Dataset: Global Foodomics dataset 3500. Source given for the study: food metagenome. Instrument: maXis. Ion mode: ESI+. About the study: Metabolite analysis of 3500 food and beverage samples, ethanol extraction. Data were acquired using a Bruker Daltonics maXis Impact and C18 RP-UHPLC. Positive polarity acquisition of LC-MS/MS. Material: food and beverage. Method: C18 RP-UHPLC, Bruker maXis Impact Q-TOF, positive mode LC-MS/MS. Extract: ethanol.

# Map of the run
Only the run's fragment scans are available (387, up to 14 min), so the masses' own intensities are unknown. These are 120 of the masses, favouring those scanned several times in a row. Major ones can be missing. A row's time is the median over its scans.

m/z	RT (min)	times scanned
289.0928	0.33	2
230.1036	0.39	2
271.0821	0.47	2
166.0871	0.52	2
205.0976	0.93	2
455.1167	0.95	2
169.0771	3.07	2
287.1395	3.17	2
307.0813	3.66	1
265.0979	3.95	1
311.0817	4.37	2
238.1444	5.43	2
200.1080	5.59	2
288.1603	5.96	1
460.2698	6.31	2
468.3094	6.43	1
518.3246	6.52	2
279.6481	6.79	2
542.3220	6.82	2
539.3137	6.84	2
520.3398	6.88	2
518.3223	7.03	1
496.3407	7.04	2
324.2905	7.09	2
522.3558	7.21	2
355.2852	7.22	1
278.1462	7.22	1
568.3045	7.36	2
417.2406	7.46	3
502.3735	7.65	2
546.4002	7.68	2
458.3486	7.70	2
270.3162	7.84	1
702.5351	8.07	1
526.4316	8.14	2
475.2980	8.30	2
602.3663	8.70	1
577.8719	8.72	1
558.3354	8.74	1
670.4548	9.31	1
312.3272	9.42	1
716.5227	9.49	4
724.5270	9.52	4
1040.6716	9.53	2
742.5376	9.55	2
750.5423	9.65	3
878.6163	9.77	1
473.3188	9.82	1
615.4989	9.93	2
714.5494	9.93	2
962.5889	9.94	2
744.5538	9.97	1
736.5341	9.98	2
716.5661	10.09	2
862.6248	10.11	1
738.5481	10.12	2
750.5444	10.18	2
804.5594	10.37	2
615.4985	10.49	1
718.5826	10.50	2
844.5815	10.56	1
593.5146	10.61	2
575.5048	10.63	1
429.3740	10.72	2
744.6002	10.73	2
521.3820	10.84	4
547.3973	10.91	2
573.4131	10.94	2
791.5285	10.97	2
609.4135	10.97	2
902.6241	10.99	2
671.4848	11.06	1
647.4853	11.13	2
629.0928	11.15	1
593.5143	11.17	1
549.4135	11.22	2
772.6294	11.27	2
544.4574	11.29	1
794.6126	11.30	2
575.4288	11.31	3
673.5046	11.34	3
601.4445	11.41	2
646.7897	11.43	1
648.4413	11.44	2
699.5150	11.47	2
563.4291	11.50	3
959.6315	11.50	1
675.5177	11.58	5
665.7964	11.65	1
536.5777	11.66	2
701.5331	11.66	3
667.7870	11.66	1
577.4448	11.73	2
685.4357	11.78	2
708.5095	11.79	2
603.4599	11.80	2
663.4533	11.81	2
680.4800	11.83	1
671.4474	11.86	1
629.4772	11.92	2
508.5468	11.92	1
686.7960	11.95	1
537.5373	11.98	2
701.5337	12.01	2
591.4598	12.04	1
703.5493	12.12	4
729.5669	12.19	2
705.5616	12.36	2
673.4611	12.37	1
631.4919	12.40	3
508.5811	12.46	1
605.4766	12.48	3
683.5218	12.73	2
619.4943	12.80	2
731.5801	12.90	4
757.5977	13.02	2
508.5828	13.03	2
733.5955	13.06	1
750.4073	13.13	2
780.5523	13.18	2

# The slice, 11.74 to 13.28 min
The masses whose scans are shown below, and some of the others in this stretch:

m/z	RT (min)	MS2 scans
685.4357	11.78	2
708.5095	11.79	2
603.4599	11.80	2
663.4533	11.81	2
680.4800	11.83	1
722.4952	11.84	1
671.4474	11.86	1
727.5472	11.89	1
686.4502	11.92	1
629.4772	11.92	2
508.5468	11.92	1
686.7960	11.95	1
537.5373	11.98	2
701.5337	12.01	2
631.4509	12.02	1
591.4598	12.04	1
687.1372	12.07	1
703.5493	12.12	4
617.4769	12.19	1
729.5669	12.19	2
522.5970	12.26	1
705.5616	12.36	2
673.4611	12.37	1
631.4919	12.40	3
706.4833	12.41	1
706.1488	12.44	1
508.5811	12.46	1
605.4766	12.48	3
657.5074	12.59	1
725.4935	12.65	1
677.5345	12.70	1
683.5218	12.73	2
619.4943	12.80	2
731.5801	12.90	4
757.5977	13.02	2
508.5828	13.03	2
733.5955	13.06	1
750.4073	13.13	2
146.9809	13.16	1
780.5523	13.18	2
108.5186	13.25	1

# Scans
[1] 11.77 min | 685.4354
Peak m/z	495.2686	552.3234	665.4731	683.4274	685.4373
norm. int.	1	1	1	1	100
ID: Best ion formula, uncertain: C42H63NaO4P+. This ion alone may not settle the call.

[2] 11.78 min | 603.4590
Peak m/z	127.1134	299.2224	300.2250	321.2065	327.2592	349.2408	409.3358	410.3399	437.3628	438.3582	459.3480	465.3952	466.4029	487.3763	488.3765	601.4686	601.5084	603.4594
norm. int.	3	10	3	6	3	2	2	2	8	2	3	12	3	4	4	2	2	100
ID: Best ion formula, uncertain: C35H64NaO6+.

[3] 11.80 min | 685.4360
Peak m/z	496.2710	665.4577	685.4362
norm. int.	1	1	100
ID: Best ion formula, uncertain: C42H63NaO4P+. This ion alone may not settle the call.

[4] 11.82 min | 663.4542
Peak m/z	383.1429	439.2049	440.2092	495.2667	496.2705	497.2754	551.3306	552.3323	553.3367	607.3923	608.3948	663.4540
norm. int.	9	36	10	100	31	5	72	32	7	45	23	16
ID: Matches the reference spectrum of Tris(2,4-di-tert-butylphenyl)phosphate. Formula C42H63O4P, ion [M+H]+, structure CC(C)(C)c1ccc(OP(=O)(Oc2ccc(C(C)(C)C)cc2C(C)(C)C)Oc2ccc(C(C)(C)C)cc2C(C)(C)C)c(C(C)(C)C)c1. (Organic acids and derivatives / Organic phosphoric acids and derivatives)

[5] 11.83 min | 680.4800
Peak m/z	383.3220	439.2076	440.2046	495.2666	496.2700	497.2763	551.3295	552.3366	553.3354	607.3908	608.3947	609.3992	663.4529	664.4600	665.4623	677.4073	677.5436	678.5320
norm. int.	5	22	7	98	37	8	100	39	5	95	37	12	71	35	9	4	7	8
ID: Appears at about the same time as scan 4, and together they fit one molecule, C42H63O4P, as [M+H]+ there and [M+NH4]+ here. Losses from the precursor: NH3 to 663.4529. Likely Tris(2,4-di-tert-butylphenyl)phosphate, CC(C)(C)c1ccc(OP(=O)(Oc2ccc(C(C)(C)C)cc2C(C)(C)C)Oc2ccc(C(C)(C)C)cc2C(C)(C)C)c(C(C)(C)C)c1 (C42H63O4P, [M+NH4]+). Class: Organic phosphoric acids and derivatives.
Possible structures for C42H63O4P [M+NH4]+ (probability): Tris(2,4-di-tert-butylphenyl)phosphate, CC(C)(C)c1ccc(OP(=O)(Oc2ccc(C(C)(C)C)cc2C(C)(C)C)Oc2ccc(C(C)(C)C)cc2C(C)(C)C)c(C(C)(C)C)c1 0.75 | none of these 0.25

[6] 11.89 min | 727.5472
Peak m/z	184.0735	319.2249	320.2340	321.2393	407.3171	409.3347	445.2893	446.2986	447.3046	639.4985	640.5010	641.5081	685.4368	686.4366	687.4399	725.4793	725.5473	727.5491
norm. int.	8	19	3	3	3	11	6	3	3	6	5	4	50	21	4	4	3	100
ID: Best ion formula, uncertain: C43H76NaO7+.

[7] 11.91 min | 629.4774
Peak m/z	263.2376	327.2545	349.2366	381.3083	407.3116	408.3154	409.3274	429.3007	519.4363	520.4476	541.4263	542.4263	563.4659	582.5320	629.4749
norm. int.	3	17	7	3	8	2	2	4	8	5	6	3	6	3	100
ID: Best ion formula, uncertain: C37H66NaO6+.

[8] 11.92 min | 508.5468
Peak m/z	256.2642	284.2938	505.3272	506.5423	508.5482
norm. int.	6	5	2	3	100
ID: Ion C34H70NO+, likely [M+H]+ of C34H69NO; structure open.

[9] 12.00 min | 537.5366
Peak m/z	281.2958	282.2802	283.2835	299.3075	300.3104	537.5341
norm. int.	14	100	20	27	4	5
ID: [M+H]+ of C34H68N2O2; a weak lead is N-[2-(hexadecanoylamino)ethyl]hexadecanamide, CCCCCCCCCCCCCCCC(=O)NCCNC(=O)CCCCCCCCCCCCCCC or something close to it. Class: Fatty Acyls.

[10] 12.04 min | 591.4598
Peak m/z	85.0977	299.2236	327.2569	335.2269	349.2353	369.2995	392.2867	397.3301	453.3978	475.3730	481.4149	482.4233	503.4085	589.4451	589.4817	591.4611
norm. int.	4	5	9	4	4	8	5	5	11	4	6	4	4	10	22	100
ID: Composition C34H64NaO6+; not identified further. This scan alone may not settle the call.

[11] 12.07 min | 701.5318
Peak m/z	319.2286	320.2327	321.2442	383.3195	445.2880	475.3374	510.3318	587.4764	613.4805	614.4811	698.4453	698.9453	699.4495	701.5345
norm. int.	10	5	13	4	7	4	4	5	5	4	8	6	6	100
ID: Best ion formula, uncertain: C41H74NaO7+. This scan alone may not settle the call.

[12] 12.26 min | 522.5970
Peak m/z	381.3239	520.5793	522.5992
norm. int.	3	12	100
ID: Composition C36H76N+; not identified further. This scan alone may not settle the call.

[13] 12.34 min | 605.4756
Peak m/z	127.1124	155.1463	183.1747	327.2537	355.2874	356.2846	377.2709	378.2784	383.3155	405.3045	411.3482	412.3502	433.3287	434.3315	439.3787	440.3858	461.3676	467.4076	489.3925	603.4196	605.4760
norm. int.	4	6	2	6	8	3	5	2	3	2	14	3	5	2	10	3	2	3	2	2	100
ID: Best ion formula, uncertain: C35H66NaO6+.

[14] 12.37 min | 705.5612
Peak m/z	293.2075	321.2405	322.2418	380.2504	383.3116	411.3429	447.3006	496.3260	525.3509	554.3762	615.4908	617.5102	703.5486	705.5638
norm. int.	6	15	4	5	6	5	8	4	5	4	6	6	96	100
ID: Best ion formula, uncertain: C41H78NaO7+. This scan alone may not settle the call.

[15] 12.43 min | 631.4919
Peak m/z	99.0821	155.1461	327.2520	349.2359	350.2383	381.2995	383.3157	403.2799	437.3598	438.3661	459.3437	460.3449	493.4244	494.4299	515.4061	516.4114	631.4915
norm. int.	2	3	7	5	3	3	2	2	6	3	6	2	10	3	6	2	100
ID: Best ion formula, uncertain: C37H68NaO6+.

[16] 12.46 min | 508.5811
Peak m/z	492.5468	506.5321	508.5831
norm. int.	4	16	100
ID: Best ion formula, uncertain: C35H74N+. This scan alone may not settle the call.

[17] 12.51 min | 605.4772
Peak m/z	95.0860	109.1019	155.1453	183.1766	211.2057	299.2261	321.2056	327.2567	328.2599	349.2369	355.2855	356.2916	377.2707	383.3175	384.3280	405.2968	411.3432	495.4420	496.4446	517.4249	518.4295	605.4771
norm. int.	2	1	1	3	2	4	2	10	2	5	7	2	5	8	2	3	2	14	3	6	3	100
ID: Best ion formula, uncertain: C35H66NaO6+.

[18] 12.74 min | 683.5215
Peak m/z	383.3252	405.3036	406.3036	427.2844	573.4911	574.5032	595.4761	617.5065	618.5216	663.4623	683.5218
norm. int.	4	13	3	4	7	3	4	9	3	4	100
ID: Best ion formula, uncertain: C41H72NaO6+.

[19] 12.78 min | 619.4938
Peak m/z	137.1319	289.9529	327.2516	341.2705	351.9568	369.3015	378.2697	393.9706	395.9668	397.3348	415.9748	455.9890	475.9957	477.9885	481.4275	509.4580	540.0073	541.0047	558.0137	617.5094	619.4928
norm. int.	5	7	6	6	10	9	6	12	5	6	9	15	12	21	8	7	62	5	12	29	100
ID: Composition C36H68NaO6+; not identified further. This scan alone may not settle the call. Much of the strong signal is not assigned to this ion.

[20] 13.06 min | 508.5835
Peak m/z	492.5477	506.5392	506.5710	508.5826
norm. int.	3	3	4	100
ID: Likely inorganic or metal-containing ion.

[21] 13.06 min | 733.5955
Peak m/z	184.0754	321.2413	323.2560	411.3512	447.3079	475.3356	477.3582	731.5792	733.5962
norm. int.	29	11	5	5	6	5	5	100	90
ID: Ranked ion formulas (unconfirmed): C40H81N2O9+, score 0.43.

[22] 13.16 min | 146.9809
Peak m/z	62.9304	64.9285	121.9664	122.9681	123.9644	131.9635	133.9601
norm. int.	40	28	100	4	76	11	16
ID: Likely inorganic or metal-containing ion.

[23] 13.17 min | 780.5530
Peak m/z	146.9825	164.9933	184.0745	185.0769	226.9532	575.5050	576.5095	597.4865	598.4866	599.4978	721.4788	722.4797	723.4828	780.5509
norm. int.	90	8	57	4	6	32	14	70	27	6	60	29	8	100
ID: Losses from the precursor: C3H9N to 721.4788. Tentatively the lipid PC 34:2 (C42H80NO8P, [M+Na]+).

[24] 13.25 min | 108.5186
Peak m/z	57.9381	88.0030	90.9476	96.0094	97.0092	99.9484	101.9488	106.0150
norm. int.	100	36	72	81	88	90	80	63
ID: Likely inorganic or metal-containing ion. This scan alone may not settle the call.

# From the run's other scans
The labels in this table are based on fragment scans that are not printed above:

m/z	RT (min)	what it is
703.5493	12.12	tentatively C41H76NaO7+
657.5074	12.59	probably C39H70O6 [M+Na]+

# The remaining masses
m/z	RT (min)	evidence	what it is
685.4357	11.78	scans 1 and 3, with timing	probably [M+Na]+ of the molecule that gives 663.4533 (putatively Tris(2,4-di-tert-butylphenyl)phosphate), usually a lab contaminant
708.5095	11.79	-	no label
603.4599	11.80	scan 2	tentatively C35H64NaO6+
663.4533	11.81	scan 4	putatively Tris(2,4-di-tert-butylphenyl)phosphate, C42H63O4P [M+H]+, usually a lab contaminant
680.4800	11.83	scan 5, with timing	probably [M+NH4]+ of the molecule that gives 663.4533 (putatively Tris(2,4-di-tert-butylphenyl)phosphate), usually a lab contaminant
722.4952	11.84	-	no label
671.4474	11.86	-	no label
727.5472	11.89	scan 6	tentatively C43H76NaO7+
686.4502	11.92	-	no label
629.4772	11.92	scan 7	tentatively C37H66NaO6+
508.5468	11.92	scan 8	probably C34H69NO [M+H]+
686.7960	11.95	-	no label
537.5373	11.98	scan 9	tentatively N-[2-(hexadecanoylamino)ethyl]hexadecanamide or an isomer, C34H68N2O2 [M+H]+, usually a lab contaminant
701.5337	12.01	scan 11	tentatively C41H74NaO7+
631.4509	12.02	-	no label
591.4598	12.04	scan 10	probably C34H64NaO6+
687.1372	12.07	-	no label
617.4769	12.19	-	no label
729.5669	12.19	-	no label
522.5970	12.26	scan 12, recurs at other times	probably C36H76N+ (perhaps background, or a peak's tail)
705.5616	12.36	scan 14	tentatively C41H78NaO7+
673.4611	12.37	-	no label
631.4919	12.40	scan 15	tentatively C37H68NaO6+
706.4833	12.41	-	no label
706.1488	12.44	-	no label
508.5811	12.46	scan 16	tentatively C35H74N+
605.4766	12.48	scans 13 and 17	tentatively C35H66NaO6+
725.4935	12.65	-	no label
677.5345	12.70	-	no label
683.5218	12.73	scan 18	tentatively C41H72NaO6+
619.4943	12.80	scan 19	probably C36H68NaO6+ (the spectrum may be mixed)
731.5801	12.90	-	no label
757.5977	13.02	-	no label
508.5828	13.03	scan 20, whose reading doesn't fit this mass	no label
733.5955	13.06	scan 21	no label
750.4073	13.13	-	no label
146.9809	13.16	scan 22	probably an inorganic or metal-containing ion
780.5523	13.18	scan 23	tentatively PC 34:2, C42H80NO8P [M+Na]+
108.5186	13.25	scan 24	probably an inorganic or metal-containing ion

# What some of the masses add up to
- At 11.81 min, 3 masses probably come from one molecule, putatively Tris(2,4-di-tert-butylphenyl)phosphate (C42H63O4P), usually a lab contaminant: 663.4533 [M+H]+, 685.4357 [M+Na]+ and 680.4800 [M+NH4]+.